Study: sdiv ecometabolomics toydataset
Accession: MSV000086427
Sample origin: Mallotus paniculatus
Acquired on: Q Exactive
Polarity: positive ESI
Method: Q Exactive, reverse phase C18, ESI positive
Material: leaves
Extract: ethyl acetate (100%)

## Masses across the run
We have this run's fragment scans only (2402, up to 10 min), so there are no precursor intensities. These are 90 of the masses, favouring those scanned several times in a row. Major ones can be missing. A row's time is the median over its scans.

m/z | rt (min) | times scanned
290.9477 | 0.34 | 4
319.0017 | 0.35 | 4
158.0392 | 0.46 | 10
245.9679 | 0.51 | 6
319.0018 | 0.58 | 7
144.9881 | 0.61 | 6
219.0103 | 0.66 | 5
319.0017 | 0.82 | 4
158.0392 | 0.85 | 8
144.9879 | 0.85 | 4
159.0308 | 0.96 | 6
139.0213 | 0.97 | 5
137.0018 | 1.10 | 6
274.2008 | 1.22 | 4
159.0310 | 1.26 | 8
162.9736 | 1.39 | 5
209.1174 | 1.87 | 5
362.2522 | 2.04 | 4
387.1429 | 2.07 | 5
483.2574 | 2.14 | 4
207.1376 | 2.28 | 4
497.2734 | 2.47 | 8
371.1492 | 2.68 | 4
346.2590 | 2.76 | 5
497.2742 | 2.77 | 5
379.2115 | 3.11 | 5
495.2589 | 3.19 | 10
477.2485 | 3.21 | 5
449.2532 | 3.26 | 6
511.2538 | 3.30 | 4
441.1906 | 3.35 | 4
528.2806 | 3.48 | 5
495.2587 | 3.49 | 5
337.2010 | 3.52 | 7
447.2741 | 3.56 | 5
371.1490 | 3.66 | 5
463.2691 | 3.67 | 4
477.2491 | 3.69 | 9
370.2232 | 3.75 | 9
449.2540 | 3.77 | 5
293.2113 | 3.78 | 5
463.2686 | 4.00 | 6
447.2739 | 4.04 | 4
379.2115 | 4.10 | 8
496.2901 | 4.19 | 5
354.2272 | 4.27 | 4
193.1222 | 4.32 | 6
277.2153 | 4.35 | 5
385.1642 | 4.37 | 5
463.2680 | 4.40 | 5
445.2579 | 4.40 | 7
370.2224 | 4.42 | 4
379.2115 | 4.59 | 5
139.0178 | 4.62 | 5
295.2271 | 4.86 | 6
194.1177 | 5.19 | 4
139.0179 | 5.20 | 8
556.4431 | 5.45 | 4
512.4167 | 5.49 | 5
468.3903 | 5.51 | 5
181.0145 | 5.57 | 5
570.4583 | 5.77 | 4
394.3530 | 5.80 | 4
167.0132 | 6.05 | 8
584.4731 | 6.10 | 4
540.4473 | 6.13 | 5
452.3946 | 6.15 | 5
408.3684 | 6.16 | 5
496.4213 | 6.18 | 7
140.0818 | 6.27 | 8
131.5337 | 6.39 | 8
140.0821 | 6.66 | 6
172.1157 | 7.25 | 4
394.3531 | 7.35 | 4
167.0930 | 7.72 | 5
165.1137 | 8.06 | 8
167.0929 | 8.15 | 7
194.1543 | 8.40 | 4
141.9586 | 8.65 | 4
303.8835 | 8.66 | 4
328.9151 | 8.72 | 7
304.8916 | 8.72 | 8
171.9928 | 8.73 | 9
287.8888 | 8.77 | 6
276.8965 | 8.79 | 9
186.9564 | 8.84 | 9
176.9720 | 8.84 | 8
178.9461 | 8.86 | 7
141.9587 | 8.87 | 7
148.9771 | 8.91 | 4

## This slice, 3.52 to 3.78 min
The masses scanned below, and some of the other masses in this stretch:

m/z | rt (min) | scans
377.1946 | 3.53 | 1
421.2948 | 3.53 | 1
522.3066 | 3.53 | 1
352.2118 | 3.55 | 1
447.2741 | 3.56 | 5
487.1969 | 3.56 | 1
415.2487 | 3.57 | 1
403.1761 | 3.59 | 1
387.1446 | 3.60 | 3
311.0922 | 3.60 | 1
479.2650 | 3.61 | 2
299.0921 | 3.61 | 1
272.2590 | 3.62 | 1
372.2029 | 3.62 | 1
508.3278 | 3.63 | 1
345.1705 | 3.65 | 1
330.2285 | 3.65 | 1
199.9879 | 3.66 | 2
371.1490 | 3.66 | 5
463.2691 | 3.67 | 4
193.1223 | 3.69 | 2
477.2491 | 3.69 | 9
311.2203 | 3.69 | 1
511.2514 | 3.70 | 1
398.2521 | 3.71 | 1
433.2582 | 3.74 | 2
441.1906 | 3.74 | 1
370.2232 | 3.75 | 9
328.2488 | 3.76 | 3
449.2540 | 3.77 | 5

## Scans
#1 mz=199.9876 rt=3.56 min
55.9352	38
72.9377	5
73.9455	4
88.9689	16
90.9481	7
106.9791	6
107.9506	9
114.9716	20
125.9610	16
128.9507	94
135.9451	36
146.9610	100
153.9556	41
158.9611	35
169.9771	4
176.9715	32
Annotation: Likely inorganic or metal-containing ion.

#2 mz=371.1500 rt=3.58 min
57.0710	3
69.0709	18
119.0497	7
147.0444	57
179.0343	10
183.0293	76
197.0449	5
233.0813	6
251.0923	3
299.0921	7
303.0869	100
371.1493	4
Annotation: C21H23O6+; most likely C21H22O6 as [M+H]+. No structure assigned. Class: Flavonoids.
Peak assignments: m/z 69.0709 C5H9+; m/z 119.0497 C8H7O+; m/z 147.0444 C9H7O2+; m/z 179.0343 C9H7O4+; m/z 183.0293 C8H7O5+; m/z 197.0449 C9H9O5+; m/z 233.0813 C13H13O4+; m/z 299.0921 C17H15O5+ (C4H8O lost); m/z 303.0869 C16H15O6+ (C5H8 lost); m/z 371.1493 C21H23O6+ precursor

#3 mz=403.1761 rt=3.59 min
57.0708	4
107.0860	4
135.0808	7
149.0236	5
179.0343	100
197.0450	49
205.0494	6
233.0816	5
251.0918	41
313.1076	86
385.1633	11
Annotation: C22H27O7+; most likely C22H26O7 as [M+H]+. No structure assigned.
Peak assignments: m/z 57.0708 C4H9+; m/z 107.0860 C8H11+; m/z 135.0808 C9H11O+; m/z 149.0236 C8H5O3+; m/z 179.0343 C9H7O4+; m/z 197.0450 C9H9O5+; m/z 205.0494 C11H9O4+; m/z 233.0816 C13H13O4+; m/z 251.0918 C13H15O5+; m/z 313.1076 C18H17O5+ (C4H10O2 lost); m/z 385.1633 C22H25O6+ (H2O lost)
Ranked candidates for C22H26O7 [M+H]+: COc1ccc(C2CC(=O)c3c(O)cc(OC)c(CC(O)C(C)(C)O)c3O2)cc1 (in silico) (11%); none of these (89%)

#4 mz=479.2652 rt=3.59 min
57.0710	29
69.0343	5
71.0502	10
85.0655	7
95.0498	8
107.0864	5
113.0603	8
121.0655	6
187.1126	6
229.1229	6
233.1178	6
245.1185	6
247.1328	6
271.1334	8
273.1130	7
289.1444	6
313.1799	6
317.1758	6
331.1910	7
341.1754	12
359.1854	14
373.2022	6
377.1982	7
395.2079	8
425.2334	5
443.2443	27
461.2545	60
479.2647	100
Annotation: The ion is C26H39O8+.
Peak assignments: m/z 57.0710 C4H9+; m/z 69.0343 C4H5O+; m/z 71.0502 C4H7O+; m/z 85.0655 C5H9O+; m/z 95.0498 C6H7O+; m/z 107.0864 C8H11+; m/z 113.0603 C6H9O2+; m/z 121.0655 C8H9O+; m/z 187.1126 C13H15O+; m/z 229.1229 C15H17O2+; m/z 233.1178 C14H17O3+; m/z 245.1185 C15H17O3+; m/z 247.1328 C15H19O3+; m/z 271.1334 C17H19O3+; m/z 273.1130 C16H17O4+; m/z 289.1444 C17H21O4+; m/z 313.1799 C20H25O3+; m/z 317.1758 C19H25O4+; m/z 331.1910 C20H27O4+; m/z 359.1854 C21H27O5+; m/z 373.2022 C22H29O5+; m/z 377.1982 C21H29O6+; m/z 395.2079 C21H31O7+ (C5H8O lost); m/z 425.2334 C26H33O5+ (3 H2O lost); m/z 443.2443 C26H35O6+ (2 H2O lost); m/z 461.2545 C26H37O7+ (H2O lost); m/z 479.2647 C26H39O8+ precursor

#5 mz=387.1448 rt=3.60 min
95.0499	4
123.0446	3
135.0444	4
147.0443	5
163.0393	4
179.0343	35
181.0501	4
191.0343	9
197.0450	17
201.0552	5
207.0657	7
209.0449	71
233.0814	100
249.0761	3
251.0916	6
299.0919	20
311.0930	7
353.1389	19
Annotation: C21H23O7+; most likely C21H22O7 as [M+H]+. No structure assigned.
Peak assignments: m/z 95.0499 C6H7O+; m/z 135.0444 C8H7O2+; m/z 147.0443 C9H7O2+; m/z 163.0393 C9H7O3+; m/z 179.0343 C9H7O4+; m/z 191.0343 C10H7O4+; m/z 197.0450 C9H9O5+; m/z 201.0552 C12H9O3+; m/z 207.0657 C11H11O4+; m/z 209.0449 C10H9O5+; m/z 233.0814 C13H13O4+; m/z 251.0916 C13H15O5+; m/z 299.0919 C17H15O5+ (C4H8O2 lost); m/z 311.0930 C18H15O5+ (C3H8O2 lost)
Ranked candidates for C21H22O7 [M+H]+: C=C(C)C(Cc1c(O)cc(OC)c(C(=O)C=Cc2ccc(O)cc2)c1O)OO (in silico) (13%); none of these (87%)

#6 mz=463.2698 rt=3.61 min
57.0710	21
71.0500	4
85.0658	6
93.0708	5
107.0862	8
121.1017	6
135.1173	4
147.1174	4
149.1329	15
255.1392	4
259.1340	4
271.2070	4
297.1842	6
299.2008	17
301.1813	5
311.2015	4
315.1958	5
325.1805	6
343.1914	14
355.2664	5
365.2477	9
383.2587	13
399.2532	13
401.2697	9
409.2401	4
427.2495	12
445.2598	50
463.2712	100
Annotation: Best ion formula, uncertain: C26H39O7+.
Peak assignments: m/z 57.0710 C4H9+; m/z 71.0500 C4H7O+; m/z 85.0658 C5H9O+; m/z 93.0708 C7H9+; m/z 107.0862 C8H11+; m/z 121.1017 C9H13+; m/z 135.1173 C10H15+; m/z 147.1174 C11H15+; m/z 149.1329 C11H17+; m/z 255.1392 C17H19O2+; m/z 259.1340 C16H19O3+; m/z 271.2070 C19H27O+; m/z 297.1842 C20H25O2+; m/z 299.2008 C20H27O2+; m/z 301.1813 C19H25O3+; m/z 311.2015 C21H27O2+; m/z 315.1958 C20H27O3+; m/z 343.1914 C21H27O4+; m/z 365.2477 C25H33O2+; m/z 383.2587 C25H35O3+ (CH4O4 lost); m/z 399.2532 C25H35O4+ (CH2O2 + H2O lost); m/z 401.2697 C25H37O4+ (CH2O3 lost); m/z 409.2401 C26H33O4+ (3 H2O lost); m/z 427.2495 C26H35O5+ (2 H2O lost); m/z 445.2598 C26H37O6+ (H2O lost); m/z 463.2712 C26H39O7+ precursor

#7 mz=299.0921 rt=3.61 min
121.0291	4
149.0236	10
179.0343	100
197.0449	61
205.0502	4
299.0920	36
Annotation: Best ion formula, uncertain: C17H15O5+. May be an in-source fragment.
Peak assignments: m/z 121.0291 C7H5O2+; m/z 149.0236 C8H5O3+; m/z 179.0343 C9H7O4+; m/z 197.0449 C9H9O5+; m/z 299.0920 C17H15O5+ precursor

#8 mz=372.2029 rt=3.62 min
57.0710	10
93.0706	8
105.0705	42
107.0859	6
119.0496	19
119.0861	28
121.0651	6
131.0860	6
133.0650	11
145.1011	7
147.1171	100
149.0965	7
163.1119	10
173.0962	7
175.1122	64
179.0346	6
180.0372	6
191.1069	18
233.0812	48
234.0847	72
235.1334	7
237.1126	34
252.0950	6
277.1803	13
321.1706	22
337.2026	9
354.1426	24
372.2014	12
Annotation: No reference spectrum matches. Formula: undetermined. Low-mass fragments fit 147.1171 C11H15+, 145.1011 C11H13+, 131.0860 C10H11+, 119.0861 C9H11+, 107.0859 C8H11+, 105.0705 C8H9+, 93.0706 C7H9+, 57.0710 C4H9+.

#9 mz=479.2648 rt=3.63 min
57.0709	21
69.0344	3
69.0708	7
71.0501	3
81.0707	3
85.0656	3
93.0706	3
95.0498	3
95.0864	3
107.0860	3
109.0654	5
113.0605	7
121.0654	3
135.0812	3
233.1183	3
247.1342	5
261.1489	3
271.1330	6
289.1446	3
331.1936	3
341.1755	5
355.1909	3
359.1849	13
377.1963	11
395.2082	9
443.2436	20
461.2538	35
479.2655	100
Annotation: The ion is C26H39O8+.
Peak assignments: m/z 57.0709 C4H9+; m/z 69.0344 C4H5O+; m/z 69.0708 C5H9+; m/z 71.0501 C4H7O+; m/z 81.0707 C6H9+; m/z 85.0656 C5H9O+; m/z 93.0706 C7H9+; m/z 95.0498 C6H7O+; m/z 95.0864 C7H11+; m/z 107.0860 C8H11+; m/z 109.0654 C7H9O+; m/z 113.0605 C6H9O2+; m/z 121.0654 C8H9O+; m/z 135.0812 C9H11O+; m/z 233.1183 C14H17O3+; m/z 247.1342 C15H19O3+; m/z 261.1489 C16H21O3+; m/z 271.1330 C17H19O3+; m/z 289.1446 C17H21O4+; m/z 359.1849 C21H27O5+; m/z 377.1963 C21H29O6+; m/z 395.2082 C21H31O7+ (C5H8O lost); m/z 443.2436 C26H35O6+ (2 H2O lost); m/z 461.2538 C26H37O7+ (H2O lost); m/z 479.2655 C26H39O8+ precursor

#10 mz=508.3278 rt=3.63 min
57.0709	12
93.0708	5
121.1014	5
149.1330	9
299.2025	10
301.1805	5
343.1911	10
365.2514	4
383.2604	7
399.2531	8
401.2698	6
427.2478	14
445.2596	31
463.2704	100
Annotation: Best ion formula, uncertain: C28H46NO7+.
Peak assignments: m/z 57.0709 C4H9+; m/z 93.0708 C7H9+; m/z 121.1014 C9H13+; m/z 149.1330 C11H17+; m/z 299.2025 C20H27O2+; m/z 301.1805 C19H25O3+; m/z 383.2604 C25H35O3+; m/z 399.2531 C25H35O4+; m/z 401.2698 C25H37O4+; m/z 427.2478 C26H35O5+; m/z 445.2596 C26H37O6+; m/z 463.2704 C26H39O7+ (C2H7N lost)

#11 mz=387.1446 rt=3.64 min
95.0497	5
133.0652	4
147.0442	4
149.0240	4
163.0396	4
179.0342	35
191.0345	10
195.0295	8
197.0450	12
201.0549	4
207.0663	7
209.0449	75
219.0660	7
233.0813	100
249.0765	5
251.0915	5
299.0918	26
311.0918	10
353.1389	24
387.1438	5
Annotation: C21H23O7+; most likely C21H22O7 as [M+H]+. No structure assigned.
Peak assignments: m/z 95.0497 C6H7O+; m/z 179.0342 C9H7O4+; m/z 191.0345 C10H7O4+; m/z 195.0295 C9H7O5+; m/z 197.0450 C9H9O5+; m/z 207.0663 C11H11O4+; m/z 209.0449 C10H9O5+; m/z 219.0660 C12H11O4+; m/z 233.0813 C13H13O4+; m/z 249.0765 C13H13O5+; m/z 251.0915 C13H15O5+; m/z 299.0918 C17H15O5+ (C4H8O2 lost); m/z 311.0918 C18H15O5+ (C3H8O2 lost); m/z 387.1438 C21H23O7+ precursor
Ranked candidates for C21H22O7 [M+H]+: C=C(C)C(Cc1c(O)cc(OC)c(C(=O)C=Cc2ccc(O)cc2)c1O)OO (in silico) (13%); none of these (87%)

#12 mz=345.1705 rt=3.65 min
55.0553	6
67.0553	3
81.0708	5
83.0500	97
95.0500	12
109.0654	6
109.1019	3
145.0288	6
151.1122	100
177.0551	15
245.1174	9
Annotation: C20H25O5+; most likely C20H24O5 as [M+H]+. No structure assigned. Class: Cinnamic acids and derivatives.
Peak assignments: m/z 55.0553 C4H7+; m/z 81.0708 C6H9+; m/z 83.0500 C5H7O+; m/z 95.0500 C6H7O+; m/z 109.0654 C7H9O+; m/z 145.0288 C9H5O2+; m/z 151.1122 C10H15O+; m/z 177.0551 C10H9O3+; m/z 245.1174 C15H17O3+

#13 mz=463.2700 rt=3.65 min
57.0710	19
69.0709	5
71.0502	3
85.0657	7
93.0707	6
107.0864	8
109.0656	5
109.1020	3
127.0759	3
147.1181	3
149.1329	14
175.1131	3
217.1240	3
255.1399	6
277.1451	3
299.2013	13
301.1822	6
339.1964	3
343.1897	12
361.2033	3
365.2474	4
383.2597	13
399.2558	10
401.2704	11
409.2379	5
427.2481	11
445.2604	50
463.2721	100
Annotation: The ion is C26H39O7+. A better scan would help confirm this.
Peak assignments: m/z 57.0710 C4H9+; m/z 69.0709 C5H9+; m/z 71.0502 C4H7O+; m/z 85.0657 C5H9O+; m/z 93.0707 C7H9+; m/z 107.0864 C8H11+; m/z 109.0656 C7H9O+; m/z 109.1020 C8H13+; m/z 127.0759 C7H11O2+; m/z 147.1181 C11H15+; m/z 149.1329 C11H17+; m/z 175.1131 C12H15O+; m/z 217.1240 C14H17O2+; m/z 255.1399 C17H19O2+; m/z 277.1451 C16H21O4+; m/z 299.2013 C20H27O2+; m/z 301.1822 C19H25O3+; m/z 343.1897 C21H27O4+; m/z 361.2033 C21H29O5+; m/z 365.2474 C25H33O2+; m/z 383.2597 C25H35O3+ (CH4O4 lost); m/z 399.2558 C25H35O4+ (CH2O2 + H2O lost); m/z 401.2704 C25H37O4+ (CH2O3 lost); m/z 409.2379 C26H33O4+ (3 H2O lost); m/z 427.2481 C26H35O5+ (2 H2O lost); m/z 445.2604 C26H37O6+ (H2O lost); m/z 463.2721 C26H39O7+ precursor

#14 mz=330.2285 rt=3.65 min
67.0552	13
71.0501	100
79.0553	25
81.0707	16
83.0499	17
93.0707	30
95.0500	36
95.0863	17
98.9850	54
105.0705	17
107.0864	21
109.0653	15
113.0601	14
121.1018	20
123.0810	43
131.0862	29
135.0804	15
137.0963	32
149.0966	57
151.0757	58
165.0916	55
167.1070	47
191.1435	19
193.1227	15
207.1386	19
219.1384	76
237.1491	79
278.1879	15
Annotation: Best ion formula, uncertain: C17H32NO5+.
Peak assignments: m/z 67.0552 C5H7+; m/z 71.0501 C4H7O+; m/z 79.0553 C6H7+; m/z 81.0707 C6H9+; m/z 83.0499 C5H7O+; m/z 93.0707 C7H9+; m/z 95.0500 C6H7O+; m/z 95.0863 C7H11+; m/z 105.0705 C8H9+; m/z 107.0864 C8H11+; m/z 109.0653 C7H9O+; m/z 113.0601 C6H9O2+; m/z 121.1018 C9H13+; m/z 123.0810 C8H11O+; m/z 131.0862 C10H11+; m/z 135.0804 C9H11O+; m/z 137.0963 C9H13O+; m/z 149.0966 C10H13O+; m/z 151.0757 C9H11O2+; m/z 165.0916 C10H13O2+; m/z 167.1070 C10H15O2+; m/z 219.1384 C14H19O2+; m/z 237.1491 C14H21O3+; m/z 278.1879 C17H26O3+•

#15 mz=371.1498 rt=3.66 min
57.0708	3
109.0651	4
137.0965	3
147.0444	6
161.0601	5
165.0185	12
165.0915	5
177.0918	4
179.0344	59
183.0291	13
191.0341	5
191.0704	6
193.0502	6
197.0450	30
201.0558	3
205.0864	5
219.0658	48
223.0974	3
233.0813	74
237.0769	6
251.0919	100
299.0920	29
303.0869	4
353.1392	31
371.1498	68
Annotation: The ion is C21H23O6+.
Peak assignments: m/z 147.0444 C9H7O2+; m/z 161.0601 C10H9O2+; m/z 165.0185 C8H5O4+; m/z 165.0915 C10H13O2+; m/z 179.0344 C9H7O4+; m/z 183.0291 C8H7O5+; m/z 191.0341 C10H7O4+; m/z 191.0704 C11H11O3+; m/z 193.0502 C10H9O4+; m/z 197.0450 C9H9O5+; m/z 205.0864 C12H13O3+; m/z 219.0658 C12H11O4+; m/z 233.0813 C13H13O4+; m/z 237.0769 C12H13O5+; m/z 251.0919 C13H15O5+; m/z 299.0920 C17H15O5+ (C4H8O lost); m/z 353.1392 C21H21O5+ (H2O lost); m/z 371.1498 C21H23O6+ precursor

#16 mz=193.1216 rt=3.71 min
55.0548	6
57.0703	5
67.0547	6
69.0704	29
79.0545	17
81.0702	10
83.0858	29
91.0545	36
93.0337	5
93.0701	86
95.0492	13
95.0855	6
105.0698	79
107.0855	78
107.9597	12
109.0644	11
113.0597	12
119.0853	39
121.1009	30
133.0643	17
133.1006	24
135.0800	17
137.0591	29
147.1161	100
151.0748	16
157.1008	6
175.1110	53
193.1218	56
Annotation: The ion is C12H17O2+.
Peak assignments: m/z 55.0548 C4H7+; m/z 57.0703 C4H9+; m/z 67.0547 C5H7+; m/z 69.0704 C5H9+; m/z 79.0545 C6H7+; m/z 81.0702 C6H9+; m/z 83.0858 C6H11+; m/z 91.0545 C7H7+; m/z 93.0337 C6H5O+; m/z 93.0701 C7H9+; m/z 95.0492 C6H7O+ (C6H10O lost); m/z 95.0855 C7H11+ (C5H6O2 lost); m/z 105.0698 C8H9+ (C4H8O2 lost); m/z 107.0855 C8H11+ (C4H6O2 lost); m/z 109.0644 C7H9O+ (C5H8O lost); m/z 113.0597 C6H9O2+ (C6H8 lost); m/z 119.0853 C9H11+ (C3H6O2 lost); m/z 121.1009 C9H13+ (C3H4O2 lost); m/z 133.0643 C9H9O+ (C3H8O lost); m/z 133.1006 C10H13+ (C2H4O2 lost); m/z 135.0800 C9H11O+ (C3H6O lost); m/z 137.0591 C8H9O2+ (C4H8 lost); m/z 151.0748 C9H11O2+ (C3H6 lost); m/z 157.1008 C12H13+ (2 H2O lost); m/z 193.1218 C12H17O2+ precursor

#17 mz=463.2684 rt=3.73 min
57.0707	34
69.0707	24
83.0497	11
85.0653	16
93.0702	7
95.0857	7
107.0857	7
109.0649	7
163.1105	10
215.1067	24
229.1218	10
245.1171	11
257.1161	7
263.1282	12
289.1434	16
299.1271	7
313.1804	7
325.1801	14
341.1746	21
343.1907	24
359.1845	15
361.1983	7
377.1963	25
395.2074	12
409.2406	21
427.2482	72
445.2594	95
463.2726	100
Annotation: The ion is C26H39O7+.
Peak assignments: m/z 57.0707 C4H9+; m/z 69.0707 C5H9+; m/z 83.0497 C5H7O+; m/z 85.0653 C5H9O+; m/z 93.0702 C7H9+; m/z 95.0857 C7H11+; m/z 107.0857 C8H11+; m/z 109.0649 C7H9O+; m/z 215.1067 C14H15O2+; m/z 229.1218 C15H17O2+; m/z 245.1171 C15H17O3+; m/z 263.1282 C15H19O4+; m/z 289.1434 C17H21O4+; m/z 313.1804 C20H25O3+; m/z 343.1907 C21H27O4+; m/z 359.1845 C21H27O5+; m/z 377.1963 C21H29O6+ (C5H10O lost); m/z 395.2074 C21H31O7+ (C5H8 lost); m/z 409.2406 C26H33O4+ (3 H2O lost); m/z 427.2482 C26H35O5+ (2 H2O lost); m/z 445.2594 C26H37O6+ (H2O lost); m/z 463.2726 C26H39O7+ precursor

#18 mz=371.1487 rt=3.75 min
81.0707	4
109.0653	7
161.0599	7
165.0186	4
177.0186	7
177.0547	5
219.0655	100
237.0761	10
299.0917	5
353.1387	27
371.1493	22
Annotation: The ion is C21H23O6+.
Peak assignments: m/z 109.0653 C7H9O+; m/z 161.0599 C10H9O2+; m/z 177.0186 C9H5O4+; m/z 177.0547 C10H9O3+; m/z 219.0655 C12H11O4+; m/z 237.0761 C12H13O5+; m/z 299.0917 C17H15O5+ (C4H8O lost); m/z 353.1387 C21H21O5+ (H2O lost); m/z 371.1493 C21H23O6+ precursor

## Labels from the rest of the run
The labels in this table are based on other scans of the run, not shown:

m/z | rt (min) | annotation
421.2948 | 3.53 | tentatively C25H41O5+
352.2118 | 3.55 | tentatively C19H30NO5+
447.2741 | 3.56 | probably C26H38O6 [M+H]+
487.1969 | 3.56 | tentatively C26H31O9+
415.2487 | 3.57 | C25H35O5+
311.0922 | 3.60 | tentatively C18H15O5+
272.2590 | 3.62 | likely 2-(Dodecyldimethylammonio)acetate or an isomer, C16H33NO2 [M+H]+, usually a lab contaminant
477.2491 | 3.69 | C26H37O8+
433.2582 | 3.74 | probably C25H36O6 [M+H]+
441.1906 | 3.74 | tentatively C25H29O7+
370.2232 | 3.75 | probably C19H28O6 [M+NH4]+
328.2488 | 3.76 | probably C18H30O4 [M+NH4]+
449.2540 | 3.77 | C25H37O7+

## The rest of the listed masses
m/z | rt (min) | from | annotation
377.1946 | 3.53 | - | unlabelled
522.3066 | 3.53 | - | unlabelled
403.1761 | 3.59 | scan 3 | probably C22H26O7 [M+H]+
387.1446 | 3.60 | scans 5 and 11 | probably C21H22O7 [M+H]+
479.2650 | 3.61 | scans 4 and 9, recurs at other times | C26H39O8+ (perhaps background, or a peak's tail)
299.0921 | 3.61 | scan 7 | tentatively C17H15O5+
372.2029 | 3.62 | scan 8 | unlabelled
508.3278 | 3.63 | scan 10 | tentatively C28H46NO7+
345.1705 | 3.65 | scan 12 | probably C20H24O5 [M+H]+
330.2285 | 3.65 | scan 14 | tentatively C17H32NO5+
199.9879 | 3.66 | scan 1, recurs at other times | probably an inorganic or metal-containing ion (perhaps background, or a peak's tail)
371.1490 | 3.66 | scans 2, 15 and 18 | probably C21H22O6 [M+H]+
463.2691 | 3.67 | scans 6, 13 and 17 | tentatively C26H39O7+
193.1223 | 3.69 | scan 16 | C12H17O2+
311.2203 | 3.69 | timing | probably [M+H]+ of the molecule that gives 328.2488 (C18H30O4)
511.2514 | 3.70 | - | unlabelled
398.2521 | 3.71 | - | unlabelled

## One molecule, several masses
- At 3.76 min, 2 masses probably come from one molecule, C18H30O4: 328.2488 [M+NH4]+ and 311.2203 [M+H]+.